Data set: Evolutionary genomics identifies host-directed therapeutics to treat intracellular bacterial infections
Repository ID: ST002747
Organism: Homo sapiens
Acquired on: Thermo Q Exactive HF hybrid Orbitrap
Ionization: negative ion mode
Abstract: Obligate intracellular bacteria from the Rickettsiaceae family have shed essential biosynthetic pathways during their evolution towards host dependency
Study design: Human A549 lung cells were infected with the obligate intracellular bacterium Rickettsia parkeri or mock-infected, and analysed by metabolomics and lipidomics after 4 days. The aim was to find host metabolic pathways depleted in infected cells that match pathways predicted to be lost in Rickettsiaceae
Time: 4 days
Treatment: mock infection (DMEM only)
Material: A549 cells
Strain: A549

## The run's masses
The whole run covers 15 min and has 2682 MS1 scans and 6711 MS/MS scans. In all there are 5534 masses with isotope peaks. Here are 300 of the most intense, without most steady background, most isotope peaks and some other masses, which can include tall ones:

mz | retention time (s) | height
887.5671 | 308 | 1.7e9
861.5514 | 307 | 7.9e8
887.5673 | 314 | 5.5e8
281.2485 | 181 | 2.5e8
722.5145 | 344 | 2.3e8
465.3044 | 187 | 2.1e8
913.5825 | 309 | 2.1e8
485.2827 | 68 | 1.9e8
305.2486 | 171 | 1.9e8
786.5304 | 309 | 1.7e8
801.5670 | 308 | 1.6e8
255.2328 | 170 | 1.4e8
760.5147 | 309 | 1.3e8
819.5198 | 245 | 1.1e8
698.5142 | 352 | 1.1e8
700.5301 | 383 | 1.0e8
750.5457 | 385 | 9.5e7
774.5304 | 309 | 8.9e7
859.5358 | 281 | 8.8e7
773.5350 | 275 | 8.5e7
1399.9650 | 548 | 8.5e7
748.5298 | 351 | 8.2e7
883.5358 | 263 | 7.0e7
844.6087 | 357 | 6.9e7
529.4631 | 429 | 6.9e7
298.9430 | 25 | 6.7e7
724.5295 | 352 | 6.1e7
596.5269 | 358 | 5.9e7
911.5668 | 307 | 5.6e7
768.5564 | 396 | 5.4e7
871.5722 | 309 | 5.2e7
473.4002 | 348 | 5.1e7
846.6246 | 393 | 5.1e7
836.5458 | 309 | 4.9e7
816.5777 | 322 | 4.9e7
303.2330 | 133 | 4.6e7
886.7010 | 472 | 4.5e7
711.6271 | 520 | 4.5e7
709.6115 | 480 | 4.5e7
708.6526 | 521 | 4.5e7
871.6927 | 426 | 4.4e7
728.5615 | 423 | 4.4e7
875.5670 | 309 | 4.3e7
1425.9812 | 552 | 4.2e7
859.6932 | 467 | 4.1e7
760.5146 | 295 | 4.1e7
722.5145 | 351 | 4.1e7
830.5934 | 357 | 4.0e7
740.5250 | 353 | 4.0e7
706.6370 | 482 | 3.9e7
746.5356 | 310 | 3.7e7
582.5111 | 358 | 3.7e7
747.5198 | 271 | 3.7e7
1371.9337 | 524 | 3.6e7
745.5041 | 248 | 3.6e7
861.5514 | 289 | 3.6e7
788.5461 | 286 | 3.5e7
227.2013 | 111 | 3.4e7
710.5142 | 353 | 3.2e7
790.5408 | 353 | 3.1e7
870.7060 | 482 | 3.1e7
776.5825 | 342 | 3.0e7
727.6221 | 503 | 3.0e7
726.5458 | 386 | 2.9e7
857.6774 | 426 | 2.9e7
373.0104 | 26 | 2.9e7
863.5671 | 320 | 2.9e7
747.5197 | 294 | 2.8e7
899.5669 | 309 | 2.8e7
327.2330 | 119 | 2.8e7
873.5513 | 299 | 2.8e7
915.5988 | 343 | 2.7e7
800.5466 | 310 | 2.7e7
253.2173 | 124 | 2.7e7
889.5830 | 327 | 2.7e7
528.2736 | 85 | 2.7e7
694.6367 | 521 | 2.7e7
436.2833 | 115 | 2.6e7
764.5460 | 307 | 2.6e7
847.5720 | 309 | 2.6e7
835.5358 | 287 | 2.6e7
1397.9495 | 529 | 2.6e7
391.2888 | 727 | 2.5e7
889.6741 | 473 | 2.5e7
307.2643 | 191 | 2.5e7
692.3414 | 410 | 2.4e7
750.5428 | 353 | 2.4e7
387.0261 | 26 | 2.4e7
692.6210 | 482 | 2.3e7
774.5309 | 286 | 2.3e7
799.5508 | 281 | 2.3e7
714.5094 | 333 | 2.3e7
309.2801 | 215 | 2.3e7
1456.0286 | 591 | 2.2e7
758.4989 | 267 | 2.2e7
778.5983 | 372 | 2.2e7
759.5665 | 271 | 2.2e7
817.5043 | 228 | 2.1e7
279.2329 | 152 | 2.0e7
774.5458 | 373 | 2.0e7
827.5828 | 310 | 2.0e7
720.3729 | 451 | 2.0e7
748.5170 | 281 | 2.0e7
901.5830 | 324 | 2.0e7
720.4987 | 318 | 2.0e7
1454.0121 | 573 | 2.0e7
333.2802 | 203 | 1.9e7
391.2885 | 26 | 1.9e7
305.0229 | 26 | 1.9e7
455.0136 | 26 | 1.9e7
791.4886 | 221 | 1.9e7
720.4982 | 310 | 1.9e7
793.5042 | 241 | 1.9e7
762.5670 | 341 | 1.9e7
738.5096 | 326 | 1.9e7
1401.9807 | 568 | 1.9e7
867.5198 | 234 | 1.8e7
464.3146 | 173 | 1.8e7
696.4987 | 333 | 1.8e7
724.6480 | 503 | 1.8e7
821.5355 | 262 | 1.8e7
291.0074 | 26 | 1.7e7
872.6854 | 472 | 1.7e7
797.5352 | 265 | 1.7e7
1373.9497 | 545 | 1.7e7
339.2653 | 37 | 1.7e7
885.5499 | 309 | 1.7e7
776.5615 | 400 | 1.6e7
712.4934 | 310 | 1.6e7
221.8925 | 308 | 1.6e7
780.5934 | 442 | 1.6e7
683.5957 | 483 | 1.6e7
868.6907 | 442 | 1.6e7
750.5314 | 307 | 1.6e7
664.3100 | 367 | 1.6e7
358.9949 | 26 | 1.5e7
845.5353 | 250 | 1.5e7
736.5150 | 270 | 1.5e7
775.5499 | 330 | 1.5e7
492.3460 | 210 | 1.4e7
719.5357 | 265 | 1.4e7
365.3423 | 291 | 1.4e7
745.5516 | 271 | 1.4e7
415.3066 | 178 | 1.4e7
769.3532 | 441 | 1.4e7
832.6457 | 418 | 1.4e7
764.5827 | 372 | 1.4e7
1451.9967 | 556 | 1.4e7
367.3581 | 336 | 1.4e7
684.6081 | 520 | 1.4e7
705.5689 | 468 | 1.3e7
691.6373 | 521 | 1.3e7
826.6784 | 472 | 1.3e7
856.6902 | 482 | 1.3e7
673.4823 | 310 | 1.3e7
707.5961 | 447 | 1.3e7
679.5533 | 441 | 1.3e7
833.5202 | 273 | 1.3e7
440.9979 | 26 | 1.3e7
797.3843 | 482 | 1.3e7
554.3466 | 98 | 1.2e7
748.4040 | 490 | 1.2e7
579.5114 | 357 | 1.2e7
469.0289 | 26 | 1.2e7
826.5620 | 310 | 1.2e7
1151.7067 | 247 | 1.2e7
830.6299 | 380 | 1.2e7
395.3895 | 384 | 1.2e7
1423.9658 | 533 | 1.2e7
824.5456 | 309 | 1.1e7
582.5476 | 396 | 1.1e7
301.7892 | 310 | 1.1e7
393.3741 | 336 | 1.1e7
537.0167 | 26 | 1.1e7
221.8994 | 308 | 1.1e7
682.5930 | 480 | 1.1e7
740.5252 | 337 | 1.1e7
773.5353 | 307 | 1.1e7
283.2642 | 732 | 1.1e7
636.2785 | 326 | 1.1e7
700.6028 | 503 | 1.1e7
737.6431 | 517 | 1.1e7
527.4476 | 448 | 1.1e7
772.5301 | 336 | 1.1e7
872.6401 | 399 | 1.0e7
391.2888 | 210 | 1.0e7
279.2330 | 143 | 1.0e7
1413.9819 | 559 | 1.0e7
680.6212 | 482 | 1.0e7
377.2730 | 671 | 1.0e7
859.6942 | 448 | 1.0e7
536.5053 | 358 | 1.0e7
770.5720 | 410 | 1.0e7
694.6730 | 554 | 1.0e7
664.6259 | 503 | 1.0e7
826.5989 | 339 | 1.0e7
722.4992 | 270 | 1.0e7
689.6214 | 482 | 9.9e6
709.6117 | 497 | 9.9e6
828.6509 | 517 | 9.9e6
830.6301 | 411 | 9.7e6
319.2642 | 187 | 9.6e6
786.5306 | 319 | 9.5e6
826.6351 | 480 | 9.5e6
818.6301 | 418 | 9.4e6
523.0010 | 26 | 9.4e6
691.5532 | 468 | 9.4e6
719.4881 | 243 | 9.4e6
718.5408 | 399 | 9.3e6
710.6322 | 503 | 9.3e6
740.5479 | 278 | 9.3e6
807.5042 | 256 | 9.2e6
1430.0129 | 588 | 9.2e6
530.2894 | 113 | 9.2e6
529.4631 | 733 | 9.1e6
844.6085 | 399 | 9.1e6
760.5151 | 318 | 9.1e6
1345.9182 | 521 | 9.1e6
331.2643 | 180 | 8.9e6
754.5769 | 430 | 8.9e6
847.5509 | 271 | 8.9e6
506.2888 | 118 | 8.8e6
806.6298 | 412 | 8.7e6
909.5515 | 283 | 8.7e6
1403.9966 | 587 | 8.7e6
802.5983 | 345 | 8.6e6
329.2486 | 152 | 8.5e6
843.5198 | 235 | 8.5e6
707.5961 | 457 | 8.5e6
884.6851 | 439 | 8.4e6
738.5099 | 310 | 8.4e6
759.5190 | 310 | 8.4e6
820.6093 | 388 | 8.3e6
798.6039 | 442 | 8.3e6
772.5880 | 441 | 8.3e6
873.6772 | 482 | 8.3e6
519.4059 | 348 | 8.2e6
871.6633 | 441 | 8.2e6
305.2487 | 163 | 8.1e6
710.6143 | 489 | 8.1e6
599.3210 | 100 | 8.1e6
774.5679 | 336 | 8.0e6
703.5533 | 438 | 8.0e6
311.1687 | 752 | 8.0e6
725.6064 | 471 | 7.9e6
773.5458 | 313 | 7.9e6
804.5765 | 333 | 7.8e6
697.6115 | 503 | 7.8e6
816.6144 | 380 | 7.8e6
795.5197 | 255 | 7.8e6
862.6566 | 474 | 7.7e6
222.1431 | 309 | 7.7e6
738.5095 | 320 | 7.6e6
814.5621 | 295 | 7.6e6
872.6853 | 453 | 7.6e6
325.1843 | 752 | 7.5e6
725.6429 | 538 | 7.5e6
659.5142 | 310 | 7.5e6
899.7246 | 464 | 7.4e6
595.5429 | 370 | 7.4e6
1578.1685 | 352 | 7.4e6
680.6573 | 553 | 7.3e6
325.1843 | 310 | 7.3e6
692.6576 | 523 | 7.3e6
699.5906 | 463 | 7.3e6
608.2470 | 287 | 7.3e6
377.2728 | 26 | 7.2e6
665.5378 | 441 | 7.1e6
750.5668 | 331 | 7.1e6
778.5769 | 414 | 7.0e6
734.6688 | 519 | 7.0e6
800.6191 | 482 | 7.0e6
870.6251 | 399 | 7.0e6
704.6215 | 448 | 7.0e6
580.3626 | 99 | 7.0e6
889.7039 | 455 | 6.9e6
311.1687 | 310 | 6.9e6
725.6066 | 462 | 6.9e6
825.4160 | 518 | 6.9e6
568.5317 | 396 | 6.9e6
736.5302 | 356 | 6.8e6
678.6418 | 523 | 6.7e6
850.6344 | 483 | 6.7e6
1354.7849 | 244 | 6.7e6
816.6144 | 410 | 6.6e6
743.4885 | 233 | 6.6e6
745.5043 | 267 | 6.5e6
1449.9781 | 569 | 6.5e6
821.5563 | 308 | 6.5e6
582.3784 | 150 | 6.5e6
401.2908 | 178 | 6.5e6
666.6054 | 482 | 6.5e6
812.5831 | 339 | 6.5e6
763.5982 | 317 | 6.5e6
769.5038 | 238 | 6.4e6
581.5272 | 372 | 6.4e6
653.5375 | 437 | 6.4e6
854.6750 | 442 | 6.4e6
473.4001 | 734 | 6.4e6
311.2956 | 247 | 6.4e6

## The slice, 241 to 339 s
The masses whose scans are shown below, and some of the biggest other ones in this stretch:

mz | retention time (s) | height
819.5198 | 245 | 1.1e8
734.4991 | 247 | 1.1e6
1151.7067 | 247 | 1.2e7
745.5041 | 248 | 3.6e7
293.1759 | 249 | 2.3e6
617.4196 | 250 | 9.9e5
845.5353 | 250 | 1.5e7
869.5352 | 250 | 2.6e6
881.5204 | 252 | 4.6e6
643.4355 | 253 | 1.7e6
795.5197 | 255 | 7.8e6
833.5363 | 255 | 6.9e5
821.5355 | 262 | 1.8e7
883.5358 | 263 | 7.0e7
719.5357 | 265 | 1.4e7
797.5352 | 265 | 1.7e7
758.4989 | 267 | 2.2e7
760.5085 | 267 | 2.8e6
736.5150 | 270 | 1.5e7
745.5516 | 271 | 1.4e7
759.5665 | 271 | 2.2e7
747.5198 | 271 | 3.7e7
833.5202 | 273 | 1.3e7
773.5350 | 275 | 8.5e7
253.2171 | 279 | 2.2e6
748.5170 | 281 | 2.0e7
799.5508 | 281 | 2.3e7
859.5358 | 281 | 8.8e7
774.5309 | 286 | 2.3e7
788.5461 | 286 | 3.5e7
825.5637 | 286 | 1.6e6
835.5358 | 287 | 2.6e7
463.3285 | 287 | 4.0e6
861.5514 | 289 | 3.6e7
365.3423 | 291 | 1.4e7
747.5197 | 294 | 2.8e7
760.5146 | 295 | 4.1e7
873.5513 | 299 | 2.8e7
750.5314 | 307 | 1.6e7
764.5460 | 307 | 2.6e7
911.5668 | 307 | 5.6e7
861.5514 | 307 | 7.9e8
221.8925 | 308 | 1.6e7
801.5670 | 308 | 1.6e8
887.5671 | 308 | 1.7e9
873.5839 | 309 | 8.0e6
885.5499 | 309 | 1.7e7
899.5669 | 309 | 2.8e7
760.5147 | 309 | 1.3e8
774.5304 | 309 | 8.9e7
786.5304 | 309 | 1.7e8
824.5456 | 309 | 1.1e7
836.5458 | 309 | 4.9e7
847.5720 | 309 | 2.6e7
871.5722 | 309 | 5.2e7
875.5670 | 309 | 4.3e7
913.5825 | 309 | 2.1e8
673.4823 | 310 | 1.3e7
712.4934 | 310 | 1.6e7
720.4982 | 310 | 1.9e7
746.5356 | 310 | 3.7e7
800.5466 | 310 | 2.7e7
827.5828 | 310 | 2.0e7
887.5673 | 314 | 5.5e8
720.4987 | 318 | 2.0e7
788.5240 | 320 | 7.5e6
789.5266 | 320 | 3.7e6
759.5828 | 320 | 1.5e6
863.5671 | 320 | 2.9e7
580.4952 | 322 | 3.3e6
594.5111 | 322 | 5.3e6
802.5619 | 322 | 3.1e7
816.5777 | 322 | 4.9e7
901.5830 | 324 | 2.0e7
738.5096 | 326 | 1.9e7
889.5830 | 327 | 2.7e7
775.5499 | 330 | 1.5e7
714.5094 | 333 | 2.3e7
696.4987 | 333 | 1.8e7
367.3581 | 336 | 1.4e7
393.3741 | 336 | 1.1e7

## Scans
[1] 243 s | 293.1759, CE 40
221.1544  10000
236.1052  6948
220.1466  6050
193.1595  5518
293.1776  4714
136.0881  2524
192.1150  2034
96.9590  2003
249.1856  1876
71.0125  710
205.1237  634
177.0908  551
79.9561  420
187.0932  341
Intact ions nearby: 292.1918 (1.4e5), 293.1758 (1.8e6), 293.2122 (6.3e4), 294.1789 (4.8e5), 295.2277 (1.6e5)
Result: Level 4: C17H25O4-.
Peaks: m/z 192.1150 C12H16O2-•; m/z 193.1595 C13H21O-; m/z 205.1237 C13H17O2-; m/z 220.1466 C14H20O2-•; m/z 221.1544 C14H21O2-; m/z 236.1052 C13H16O4-•; m/z 249.1856 C16H25O2-; m/z 293.1776 precursor

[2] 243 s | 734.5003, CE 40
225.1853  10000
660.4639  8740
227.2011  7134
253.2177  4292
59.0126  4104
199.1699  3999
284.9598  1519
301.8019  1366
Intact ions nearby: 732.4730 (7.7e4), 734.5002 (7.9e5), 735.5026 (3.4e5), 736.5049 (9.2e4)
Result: Fragments are those of a phosphatidylcholine. Mass fits PC 28:1, C36H70NO8P, as [M+CH3COO]-.
Peaks: m/z 199.1699 C12H23O2-; m/z 225.1853 C14H25O2-; m/z 227.2011 C14H27O2-; m/z 253.2177 C16H29O2-

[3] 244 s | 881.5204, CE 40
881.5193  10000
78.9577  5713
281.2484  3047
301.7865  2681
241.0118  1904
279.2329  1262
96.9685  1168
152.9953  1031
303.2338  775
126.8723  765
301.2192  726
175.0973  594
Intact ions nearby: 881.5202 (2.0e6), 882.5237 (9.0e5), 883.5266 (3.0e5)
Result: Level 3: PI 18:2_20:4 | C47H79O13P | [M-H]-.
Peaks: m/z 152.9953 C3H6O5P-; m/z 175.0973 C8H15O4-; m/z 241.0118 C6H10O8P-; m/z 279.2329 C18H31O2-; m/z 281.2484 C18H33O2-; m/z 881.5193 precursor

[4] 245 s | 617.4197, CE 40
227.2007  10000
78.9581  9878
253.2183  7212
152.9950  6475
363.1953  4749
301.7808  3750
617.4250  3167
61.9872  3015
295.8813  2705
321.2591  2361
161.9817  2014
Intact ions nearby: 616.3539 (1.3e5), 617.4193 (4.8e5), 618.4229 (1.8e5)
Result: PA 14:0_16:1, C33H63O8P, [M-H]-; phosphatidic acid by its class-specific fragments.
Peaks: m/z 78.9581 O3P-; m/z 152.9950 C3H6O5P-; m/z 227.2007 C14H27O2-; m/z 321.2591 C24H33-; m/z 617.4250 precursor

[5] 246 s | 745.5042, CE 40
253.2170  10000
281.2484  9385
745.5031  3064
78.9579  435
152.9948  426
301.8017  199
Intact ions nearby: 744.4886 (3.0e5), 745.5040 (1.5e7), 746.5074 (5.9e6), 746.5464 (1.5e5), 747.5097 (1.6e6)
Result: Lipid: PG 16:1_18:1 (C40H75O10P, [M-H]-).
Peaks: m/z 152.9948 C3H6O5P-; m/z 253.2170 C16H29O2-; m/z 281.2484 C18H33O2-; m/z 745.5031 precursor

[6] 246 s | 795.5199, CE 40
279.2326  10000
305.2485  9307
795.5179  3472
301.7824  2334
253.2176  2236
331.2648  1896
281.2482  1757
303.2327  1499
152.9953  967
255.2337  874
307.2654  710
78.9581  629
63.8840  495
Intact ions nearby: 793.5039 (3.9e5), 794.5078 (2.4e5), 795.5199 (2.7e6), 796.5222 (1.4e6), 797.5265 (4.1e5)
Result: phosphatidylglycerol (or its isomer BMP); PG 18:2_20:3; C44H77O10P; [M-H]-.
Peaks: m/z 78.9581 O3P-; m/z 152.9953 C3H6O5P-; m/z 253.2176 C16H29O2-; m/z 255.2337 C16H31O2-; m/z 279.2326 C18H31O2-; m/z 281.2482 C18H33O2-; m/z 303.2327 C20H31O2-; m/z 305.2485 C20H33O2-; m/z 331.2648 C22H35O2-; m/z 795.5179 precursor

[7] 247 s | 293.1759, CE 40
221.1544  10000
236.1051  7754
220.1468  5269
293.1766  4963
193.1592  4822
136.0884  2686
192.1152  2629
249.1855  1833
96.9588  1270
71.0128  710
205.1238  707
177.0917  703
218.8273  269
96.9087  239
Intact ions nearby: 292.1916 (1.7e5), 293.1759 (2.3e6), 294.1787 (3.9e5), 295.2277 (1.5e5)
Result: Level 4: C17H25O4-.
Peaks: m/z 71.0128 C3H3O2-; m/z 136.0884 C9H12O-•; m/z 177.0917 C11H13O2-; m/z 192.1152 C12H16O2-•; m/z 193.1592 C13H21O-; m/z 205.1238 C13H17O2-; m/z 220.1468 C14H20O2-•; m/z 221.1544 C14H21O2-; m/z 236.1051 C13H16O4-•; m/z 249.1855 C16H25O2-; m/z 293.1766 precursor

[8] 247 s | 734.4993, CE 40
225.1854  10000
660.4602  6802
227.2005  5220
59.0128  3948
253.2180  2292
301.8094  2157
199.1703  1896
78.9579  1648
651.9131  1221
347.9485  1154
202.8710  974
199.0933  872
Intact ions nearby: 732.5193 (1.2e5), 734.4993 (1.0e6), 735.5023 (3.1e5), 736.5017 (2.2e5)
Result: Level 3: PC 28:1 | C36H70NO8P | [M+CH3COO]-.
Peaks: m/z 199.1703 C12H23O2-; m/z 225.1854 C14H25O2-; m/z 227.2005 C14H27O2-; m/z 253.2180 C16H29O2-; m/z 660.4602 C35H67NO8P-

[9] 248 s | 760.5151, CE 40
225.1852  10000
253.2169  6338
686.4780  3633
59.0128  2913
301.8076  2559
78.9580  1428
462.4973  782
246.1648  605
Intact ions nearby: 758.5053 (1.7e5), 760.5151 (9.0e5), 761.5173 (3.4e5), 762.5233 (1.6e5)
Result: The fragments point to phosphatidylcholine: PC 14:1_16:1, C38H72NO8P, [M+CH3COO]-.
Peaks: m/z 59.0128 C2H3O2-; m/z 225.1852 C14H25O2-; m/z 253.2169 C16H29O2-; m/z 686.4780 C37H69NO8P-

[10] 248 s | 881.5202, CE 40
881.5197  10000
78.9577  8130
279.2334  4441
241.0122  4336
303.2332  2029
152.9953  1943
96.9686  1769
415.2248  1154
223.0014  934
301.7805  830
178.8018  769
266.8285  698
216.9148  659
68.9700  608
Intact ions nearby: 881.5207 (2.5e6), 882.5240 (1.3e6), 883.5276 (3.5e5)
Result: The fragments point to phosphatidylinositol: PI 18:2_20:4, C47H79O13P, [M-H]-.
Peaks: m/z 96.9686 H2O4P-; m/z 152.9953 C3H6O5P-; m/z 223.0014 C6H8O7P-; m/z 241.0122 C6H10O8P-; m/z 279.2334 C18H31O2-; m/z 303.2332 C20H31O2-; m/z 415.2248 C21H36O6P-; m/z 881.5197 precursor

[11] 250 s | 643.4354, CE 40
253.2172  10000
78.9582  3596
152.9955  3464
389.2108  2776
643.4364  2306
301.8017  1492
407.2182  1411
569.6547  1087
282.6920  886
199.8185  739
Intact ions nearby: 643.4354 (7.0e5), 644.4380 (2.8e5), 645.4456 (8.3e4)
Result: Lipid: PA 16:1_16:1 (C35H65O8P, [M-H]-). Double-bond positions are not determined.
Peaks: m/z 78.9582 O3P-; m/z 152.9955 C3H6O5P-; m/z 253.2172 C16H29O2-; m/z 643.4364 precursor

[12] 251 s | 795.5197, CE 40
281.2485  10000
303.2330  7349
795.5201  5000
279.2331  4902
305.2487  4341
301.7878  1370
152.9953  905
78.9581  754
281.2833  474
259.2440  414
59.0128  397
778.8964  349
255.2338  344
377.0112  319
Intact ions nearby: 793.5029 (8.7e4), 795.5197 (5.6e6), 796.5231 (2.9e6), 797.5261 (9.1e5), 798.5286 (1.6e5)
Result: Level 3: PG 38:5 | C44H77O10P | [M-H]-.
Peaks: m/z 78.9581 O3P-; m/z 152.9953 C3H6O5P-; m/z 279.2331 C18H31O2-; m/z 281.2485 C18H33O2-; m/z 303.2330 C20H31O2-; m/z 305.2487 C20H33O2-; m/z 795.5201 precursor

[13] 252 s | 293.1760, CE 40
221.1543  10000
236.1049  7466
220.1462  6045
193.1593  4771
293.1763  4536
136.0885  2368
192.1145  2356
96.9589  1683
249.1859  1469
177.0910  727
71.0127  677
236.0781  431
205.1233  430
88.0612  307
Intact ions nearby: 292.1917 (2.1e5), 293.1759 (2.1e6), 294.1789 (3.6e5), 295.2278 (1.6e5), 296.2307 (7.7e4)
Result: The ion is best explained as C17H25O4-.
Peaks: m/z 136.0885 C9H12O-•; m/z 177.0910 C11H13O2-; m/z 192.1145 C12H16O2-•; m/z 193.1593 C13H21O-; m/z 205.1233 C13H17O2-; m/z 220.1462 C14H20O2-•; m/z 221.1543 C14H21O2-; m/z 236.1049 C13H16O4-•; m/z 249.1859 C16H25O2-; m/z 293.1763 precursor

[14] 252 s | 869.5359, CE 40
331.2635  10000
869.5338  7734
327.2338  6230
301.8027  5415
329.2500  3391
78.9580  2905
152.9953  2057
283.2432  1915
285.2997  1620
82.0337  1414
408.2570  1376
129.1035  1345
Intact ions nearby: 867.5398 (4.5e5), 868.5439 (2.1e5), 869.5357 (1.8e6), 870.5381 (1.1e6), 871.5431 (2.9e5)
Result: [M-H]- of PG 44:10, C50H79O10P (rule-based lipid annotation).
Peaks: m/z 78.9580 O3P-; m/z 152.9953 C3H6O5P-; m/z 283.2432 C21H31-; m/z 331.2635 C22H35O2-; m/z 869.5338 precursor

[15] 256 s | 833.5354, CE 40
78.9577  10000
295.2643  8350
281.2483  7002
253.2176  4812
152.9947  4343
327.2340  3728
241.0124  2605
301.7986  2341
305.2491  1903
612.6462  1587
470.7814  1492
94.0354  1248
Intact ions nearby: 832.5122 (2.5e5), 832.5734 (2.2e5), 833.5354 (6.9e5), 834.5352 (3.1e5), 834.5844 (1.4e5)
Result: [M-H]- of PG 19:1_22:6, C47H79O10P (rule-based lipid annotation). Double-bond positions are not determined.
Peaks: m/z 152.9947 C3H6O5P-; m/z 241.0124 C6H10O8P-; m/z 253.2176 C16H29O2-; m/z 281.2483 C18H33O2-; m/z 295.2643 C19H35O2-; m/z 305.2491 C20H33O2-

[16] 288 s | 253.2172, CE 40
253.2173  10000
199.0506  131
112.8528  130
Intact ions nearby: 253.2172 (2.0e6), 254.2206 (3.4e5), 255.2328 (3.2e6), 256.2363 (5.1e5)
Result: Best ion formula, uncertain: C16H29O2-. A better scan would help confirm this.

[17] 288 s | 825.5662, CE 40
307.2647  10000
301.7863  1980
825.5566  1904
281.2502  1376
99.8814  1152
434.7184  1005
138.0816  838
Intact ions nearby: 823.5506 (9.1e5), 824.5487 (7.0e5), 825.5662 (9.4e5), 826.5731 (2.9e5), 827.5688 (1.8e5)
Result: Ion C46H82O10P-, likely [M-H]- of C46H83O10P; structure open. A better scan would help confirm this. Estimated probability 0.91.
Peaks: m/z 307.2647 C20H35O2-; m/z 825.5566 precursor

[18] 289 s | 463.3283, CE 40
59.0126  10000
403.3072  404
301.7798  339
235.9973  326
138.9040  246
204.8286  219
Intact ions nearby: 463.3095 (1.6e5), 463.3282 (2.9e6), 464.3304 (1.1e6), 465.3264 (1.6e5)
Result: Best ion formula, uncertain: C24H47O8-. A better scan would help confirm this.

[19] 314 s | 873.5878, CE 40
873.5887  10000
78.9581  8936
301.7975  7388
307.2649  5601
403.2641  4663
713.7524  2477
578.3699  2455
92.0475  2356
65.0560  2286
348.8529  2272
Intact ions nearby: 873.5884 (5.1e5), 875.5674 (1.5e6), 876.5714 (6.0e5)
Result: Best ion formula, uncertain: C47H86O12P-. Estimated probability 0.72.
Peaks: m/z 78.9581 O3P-; m/z 307.2649 C20H35O2-; m/z 403.2641 C28H35O2-; m/z 873.5887 precursor

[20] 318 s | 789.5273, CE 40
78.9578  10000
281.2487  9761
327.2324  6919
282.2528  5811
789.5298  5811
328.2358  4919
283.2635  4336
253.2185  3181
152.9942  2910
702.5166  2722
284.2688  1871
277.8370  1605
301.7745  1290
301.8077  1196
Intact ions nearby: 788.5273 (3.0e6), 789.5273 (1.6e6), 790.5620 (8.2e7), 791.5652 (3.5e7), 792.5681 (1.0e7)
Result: Best ion formula, uncertain: C45H75NO8P-. The selected precursor is its M+1 isotope peak.

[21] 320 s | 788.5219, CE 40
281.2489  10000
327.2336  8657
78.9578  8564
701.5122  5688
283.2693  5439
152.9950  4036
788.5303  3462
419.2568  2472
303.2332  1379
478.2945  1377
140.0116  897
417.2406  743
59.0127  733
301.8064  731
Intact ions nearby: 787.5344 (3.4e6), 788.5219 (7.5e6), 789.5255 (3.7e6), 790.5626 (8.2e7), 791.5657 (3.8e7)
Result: Level 3: PE 18:1_22:6 | C45H76NO8P | [M-H]-.
Peaks: m/z 140.0116 C2H7NO4P-; m/z 152.9950 C3H6O5P-; m/z 281.2489 C18H33O2-; m/z 303.2332 C20H31O2-; m/z 327.2336 C22H31O2-; m/z 417.2406 C21H38O6P-; m/z 419.2568 C21H40O6P-; m/z 788.5303 precursor

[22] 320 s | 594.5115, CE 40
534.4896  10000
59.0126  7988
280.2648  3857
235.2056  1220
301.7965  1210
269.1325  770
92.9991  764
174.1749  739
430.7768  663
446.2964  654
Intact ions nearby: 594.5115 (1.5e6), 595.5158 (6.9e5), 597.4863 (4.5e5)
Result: Ion formula C36H68NO5-; adduct and structure open. Estimated probability 1.00.
Peaks: m/z 235.2056 C16H27O-; m/z 280.2648 C18H34NO-; m/z 534.4896 C34H64NO3-

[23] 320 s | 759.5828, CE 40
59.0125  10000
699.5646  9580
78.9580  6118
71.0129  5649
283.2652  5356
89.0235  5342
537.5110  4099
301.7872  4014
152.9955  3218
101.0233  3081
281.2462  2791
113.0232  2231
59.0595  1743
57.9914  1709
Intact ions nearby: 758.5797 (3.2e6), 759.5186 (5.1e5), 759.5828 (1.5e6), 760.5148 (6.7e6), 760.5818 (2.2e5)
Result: Best ion formula, uncertain: C42H80NO10-. The selected precursor is its M+1 isotope peak.

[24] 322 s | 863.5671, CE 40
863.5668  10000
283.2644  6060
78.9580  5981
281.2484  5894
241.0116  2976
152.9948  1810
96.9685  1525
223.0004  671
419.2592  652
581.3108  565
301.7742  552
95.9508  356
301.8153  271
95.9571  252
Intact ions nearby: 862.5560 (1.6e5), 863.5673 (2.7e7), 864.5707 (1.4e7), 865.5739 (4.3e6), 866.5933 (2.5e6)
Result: The fragments point to phosphatidylinositol: PI 18:0_18:1, C45H85O13P, [M-H]-.
Peaks: m/z 152.9948 C3H6O5P-; m/z 223.0004 C6H8O7P-; m/z 241.0116 C6H10O8P-; m/z 281.2484 C18H33O2-; m/z 283.2644 C18H35O2-; m/z 419.2592 C28H35O3-; m/z 581.3108 C27H50O11P-; m/z 863.5668 precursor

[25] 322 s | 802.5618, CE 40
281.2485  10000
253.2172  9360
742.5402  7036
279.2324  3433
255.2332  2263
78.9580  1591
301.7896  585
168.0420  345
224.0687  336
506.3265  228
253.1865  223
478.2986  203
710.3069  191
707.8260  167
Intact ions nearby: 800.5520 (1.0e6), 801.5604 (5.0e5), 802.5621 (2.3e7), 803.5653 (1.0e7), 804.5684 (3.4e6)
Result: The fragments point to phosphatidylcholine: PC 16:1_18:1, C42H80NO8P, [M+HCOO]-.
Peaks: m/z 253.2172 C16H29O2-; m/z 255.2332 C16H31O2-; m/z 279.2324 C18H31O2-; m/z 281.2485 C18H33O2-; m/z 742.5402 C41H77NO8P-

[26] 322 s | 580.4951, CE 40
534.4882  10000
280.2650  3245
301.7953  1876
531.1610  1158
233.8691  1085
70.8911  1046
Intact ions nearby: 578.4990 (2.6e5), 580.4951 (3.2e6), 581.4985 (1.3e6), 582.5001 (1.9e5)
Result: Ion formula C35H66NO5-; adduct and structure open. Estimated probability 0.99.
Peaks: m/z 280.2650 C18H34NO-; m/z 534.4882 C34H64NO3-

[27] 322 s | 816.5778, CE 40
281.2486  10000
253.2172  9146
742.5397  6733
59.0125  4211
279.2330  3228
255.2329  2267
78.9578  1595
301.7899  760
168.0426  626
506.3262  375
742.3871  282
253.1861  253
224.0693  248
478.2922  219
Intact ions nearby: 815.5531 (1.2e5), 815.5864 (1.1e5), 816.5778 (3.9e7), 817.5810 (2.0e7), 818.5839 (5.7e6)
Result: Appears at about the same time as scan 25, and together they fit one molecule, C42H80NO8P, as [M+HCOO]- there and [M+CH3COO]- here. The fragments point to phosphatidylcholine: PC 16:1_18:1, C42H80NO8P, [M+CH3COO]-. Double-bond positions are not determined.
Peaks: m/z 168.0426 C4H11NO4P-; m/z 253.2172 C16H29O2-; m/z 255.2329 C16H31O2-; m/z 279.2330 C18H31O2-; m/z 281.2486 C18H33O2-; m/z 742.5397 C41H77NO8P-

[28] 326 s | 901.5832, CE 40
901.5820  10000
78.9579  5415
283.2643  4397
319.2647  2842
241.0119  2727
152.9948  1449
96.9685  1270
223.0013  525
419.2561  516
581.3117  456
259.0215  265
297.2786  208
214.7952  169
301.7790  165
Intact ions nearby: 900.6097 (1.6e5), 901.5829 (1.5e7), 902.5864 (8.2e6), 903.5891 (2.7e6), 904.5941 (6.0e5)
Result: Level 3: PI 18:0_21:3 | C48H87O13P | [M-H]-.
Peaks: m/z 152.9948 C3H6O5P-; m/z 223.0013 C6H8O7P-; m/z 241.0119 C6H10O8P-; m/z 259.0215 C6H12O9P-; m/z 283.2643 C18H35O2-; m/z 319.2647 C21H35O2-; m/z 419.2561 C21H40O6P-; m/z 901.5820 precursor

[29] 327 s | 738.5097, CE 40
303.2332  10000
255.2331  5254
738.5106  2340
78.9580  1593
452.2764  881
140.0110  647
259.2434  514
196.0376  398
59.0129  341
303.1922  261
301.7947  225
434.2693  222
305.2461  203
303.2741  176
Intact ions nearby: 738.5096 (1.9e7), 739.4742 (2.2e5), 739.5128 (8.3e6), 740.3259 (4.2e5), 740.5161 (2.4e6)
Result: Lipid: PE 16:0_20:4 (C41H74NO8P, [M-H]-).
Peaks: m/z 140.0110 C2H7NO4P-; m/z 255.2331 C16H31O2-; m/z 259.2434 C19H31-; m/z 303.2332 C20H31O2-; m/z 738.5106 precursor

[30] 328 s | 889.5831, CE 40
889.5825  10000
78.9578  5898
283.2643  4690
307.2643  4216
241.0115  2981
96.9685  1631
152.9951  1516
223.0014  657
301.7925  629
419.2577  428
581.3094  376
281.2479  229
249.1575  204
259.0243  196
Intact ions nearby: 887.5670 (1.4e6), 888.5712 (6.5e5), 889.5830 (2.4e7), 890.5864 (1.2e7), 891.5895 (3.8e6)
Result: phosphatidylinositol; PI 18:0_20:2; C47H87O13P; [M-H]-.
Peaks: m/z 152.9951 C3H6O5P-; m/z 223.0014 C6H8O7P-; m/z 241.0115 C6H10O8P-; m/z 283.2643 C18H35O2-; m/z 307.2643 C20H35O2-; m/z 419.2577 C28H35O3-; m/z 581.3094 C27H50O11P-; m/z 889.5825 precursor

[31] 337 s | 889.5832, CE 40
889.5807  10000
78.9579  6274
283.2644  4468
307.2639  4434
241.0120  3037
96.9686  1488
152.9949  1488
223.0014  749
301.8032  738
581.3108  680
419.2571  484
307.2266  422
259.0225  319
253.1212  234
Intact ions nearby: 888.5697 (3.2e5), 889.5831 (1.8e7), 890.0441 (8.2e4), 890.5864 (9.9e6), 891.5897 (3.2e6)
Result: Level 3: PI 18:0_20:2 | C47H87O13P | [M-H]-.
Peaks: m/z 96.9686 H2O4P-; m/z 152.9949 C3H6O5P-; m/z 223.0014 C6H8O7P-; m/z 241.0120 C6H10O8P-; m/z 259.0225 C6H12O9P-; m/z 283.2644 C18H35O2-; m/z 307.2266 C19H31O3-; m/z 307.2639 C20H35O2-; m/z 419.2571 C21H40O6P-; m/z 581.3108 C27H50O11P-; m/z 889.5807 precursor

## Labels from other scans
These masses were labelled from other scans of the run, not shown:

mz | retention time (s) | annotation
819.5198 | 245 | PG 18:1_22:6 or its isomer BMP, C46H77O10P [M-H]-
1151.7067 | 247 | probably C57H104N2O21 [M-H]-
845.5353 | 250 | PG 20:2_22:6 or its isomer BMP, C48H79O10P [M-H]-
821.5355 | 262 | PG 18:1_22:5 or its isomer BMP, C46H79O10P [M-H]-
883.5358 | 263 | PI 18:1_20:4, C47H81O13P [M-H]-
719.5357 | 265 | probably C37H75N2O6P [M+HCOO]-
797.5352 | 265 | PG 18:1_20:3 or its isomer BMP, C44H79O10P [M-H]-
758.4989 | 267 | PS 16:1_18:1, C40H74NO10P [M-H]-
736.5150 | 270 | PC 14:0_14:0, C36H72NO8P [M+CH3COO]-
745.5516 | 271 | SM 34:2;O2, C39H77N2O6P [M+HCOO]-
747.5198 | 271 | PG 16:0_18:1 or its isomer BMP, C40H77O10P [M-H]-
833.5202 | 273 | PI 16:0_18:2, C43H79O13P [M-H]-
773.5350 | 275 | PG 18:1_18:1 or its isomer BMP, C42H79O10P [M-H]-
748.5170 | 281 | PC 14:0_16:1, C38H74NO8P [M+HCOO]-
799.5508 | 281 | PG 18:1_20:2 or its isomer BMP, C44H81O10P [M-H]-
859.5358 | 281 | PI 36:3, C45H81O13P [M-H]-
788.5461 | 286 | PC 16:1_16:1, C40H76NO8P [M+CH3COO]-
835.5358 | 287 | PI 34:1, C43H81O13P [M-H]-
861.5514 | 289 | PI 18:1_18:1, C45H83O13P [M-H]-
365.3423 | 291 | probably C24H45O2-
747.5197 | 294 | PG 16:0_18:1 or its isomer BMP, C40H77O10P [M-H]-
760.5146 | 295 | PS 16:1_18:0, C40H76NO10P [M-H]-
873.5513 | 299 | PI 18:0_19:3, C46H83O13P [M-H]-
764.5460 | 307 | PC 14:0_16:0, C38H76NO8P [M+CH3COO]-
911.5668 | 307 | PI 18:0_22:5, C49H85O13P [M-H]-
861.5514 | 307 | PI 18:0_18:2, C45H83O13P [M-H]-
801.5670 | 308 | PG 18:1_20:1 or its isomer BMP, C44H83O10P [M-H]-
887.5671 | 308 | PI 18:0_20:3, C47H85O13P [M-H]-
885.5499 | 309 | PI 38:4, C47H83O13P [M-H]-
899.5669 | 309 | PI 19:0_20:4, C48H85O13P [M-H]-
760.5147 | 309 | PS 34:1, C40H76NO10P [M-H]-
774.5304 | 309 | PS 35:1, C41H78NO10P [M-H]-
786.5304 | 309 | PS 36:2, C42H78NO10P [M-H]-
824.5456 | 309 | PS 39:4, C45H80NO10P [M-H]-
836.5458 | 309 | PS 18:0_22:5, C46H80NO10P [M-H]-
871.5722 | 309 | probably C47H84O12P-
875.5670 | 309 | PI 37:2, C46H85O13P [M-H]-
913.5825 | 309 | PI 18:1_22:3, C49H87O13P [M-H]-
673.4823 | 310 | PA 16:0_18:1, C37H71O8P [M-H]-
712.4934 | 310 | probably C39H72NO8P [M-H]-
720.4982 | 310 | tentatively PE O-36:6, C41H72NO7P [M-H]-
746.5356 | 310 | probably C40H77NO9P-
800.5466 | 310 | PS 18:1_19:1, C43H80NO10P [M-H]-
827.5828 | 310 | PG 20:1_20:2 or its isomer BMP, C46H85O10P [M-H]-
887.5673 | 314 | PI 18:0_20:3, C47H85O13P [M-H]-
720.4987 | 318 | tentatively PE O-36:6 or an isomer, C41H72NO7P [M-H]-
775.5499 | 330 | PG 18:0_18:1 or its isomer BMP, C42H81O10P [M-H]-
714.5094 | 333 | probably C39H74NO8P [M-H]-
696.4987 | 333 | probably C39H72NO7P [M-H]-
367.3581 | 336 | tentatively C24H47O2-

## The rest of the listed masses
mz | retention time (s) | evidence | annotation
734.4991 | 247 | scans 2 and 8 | PC 28:1, C36H70NO8P [M+CH3COO]-
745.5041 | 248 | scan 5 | PG 16:1_18:1 or its isomer BMP, C40H75O10P [M-H]-
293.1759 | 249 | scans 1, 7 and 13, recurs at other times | C17H25O4- (perhaps background, or a peak's tail)
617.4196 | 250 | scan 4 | PA 14:0_16:1, C33H63O8P [M-H]-
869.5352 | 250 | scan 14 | PG 44:10 or its isomer BMP, C50H79O10P [M-H]-
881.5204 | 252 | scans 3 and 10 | PI 18:2_20:4, C47H79O13P [M-H]-
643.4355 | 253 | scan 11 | PA 16:1_16:1, C35H65O8P [M-H]-
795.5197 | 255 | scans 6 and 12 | PG 18:2_20:3 or its isomer BMP, C44H77O10P [M-H]-
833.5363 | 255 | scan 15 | PG 19:1_22:6 or its isomer BMP, C47H79O10P [M-H]-
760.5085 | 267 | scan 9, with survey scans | probably an isotope peak of 758.4989, and not the ion that its scan alone suggests
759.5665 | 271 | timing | probably [M+CH3COO]- of the molecule that gives 745.5516 (SM 34:2;O2)
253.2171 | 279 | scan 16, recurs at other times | tentatively C16H29O2- (perhaps background, or a peak's tail)
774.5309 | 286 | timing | probably [M+HCOO]- of the molecule that gives 788.5461 (PC 16:1_16:1)
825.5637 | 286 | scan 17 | probably C46H83O10P [M-H]-
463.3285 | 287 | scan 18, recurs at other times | tentatively C24H47O8- (perhaps background, or a peak's tail)
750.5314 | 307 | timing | probably [M+HCOO]- of the molecule that gives 764.5460 (PC 14:0_16:0)
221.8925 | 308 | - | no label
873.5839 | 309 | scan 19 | tentatively C47H86O12P-
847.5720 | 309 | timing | probably [M+HCOO]- of the molecule that gives 801.5670 (PG 18:1_20:1 or its isomer BMP)
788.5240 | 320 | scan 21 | PE 18:1_22:6, C45H76NO8P [M-H]-
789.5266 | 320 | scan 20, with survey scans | probably an isotope peak of 786.5306
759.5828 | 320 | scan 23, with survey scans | probably an isotope peak of 758.5800
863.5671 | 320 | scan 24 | PI 18:0_18:1, C45H85O13P [M-H]-
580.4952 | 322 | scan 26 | C35H66NO5-
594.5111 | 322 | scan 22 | C36H68NO5-
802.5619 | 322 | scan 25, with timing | probably [M+HCOO]- of the molecule that gives 816.5777 (PC 16:1_18:1)
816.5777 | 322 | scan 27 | PC 16:1_18:1, C42H80NO8P [M+CH3COO]-
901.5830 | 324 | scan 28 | PI 18:0_21:3, C48H87O13P [M-H]-
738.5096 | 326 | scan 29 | PE 16:0_20:4, C41H74NO8P [M-H]-
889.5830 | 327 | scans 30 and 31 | PI 18:0_20:2, C47H87O13P [M-H]-
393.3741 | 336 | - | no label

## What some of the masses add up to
- At 271 s, 2 masses probably come from one molecule, SM 34:2;O2 (C39H77N2O6P): 745.5516 [M+HCOO]- and 759.5665 [M+CH3COO]-.
- At 286 s, 2 masses probably come from one molecule, PC 16:1_16:1 (C40H76NO8P): 788.5461 [M+CH3COO]- and 774.5309 [M+HCOO]-.
- At 307 s, 2 masses probably come from one molecule, PC 14:0_16:0 (C38H76NO8P): 764.5460 [M+CH3COO]- and 750.5314 [M+HCOO]-.
- At 308 s, 2 masses probably come from one molecule, PG 18:1_20:1 or its isomer BMP (C44H83O10P): 801.5670 [M-H]- and 847.5720 [M+HCOO]-.
- At 322 s, 2 masses probably come from one molecule, PC 16:1_18:1 (C42H80NO8P): 816.5777 [M+CH3COO]- and 802.5619 [M+HCOO]-.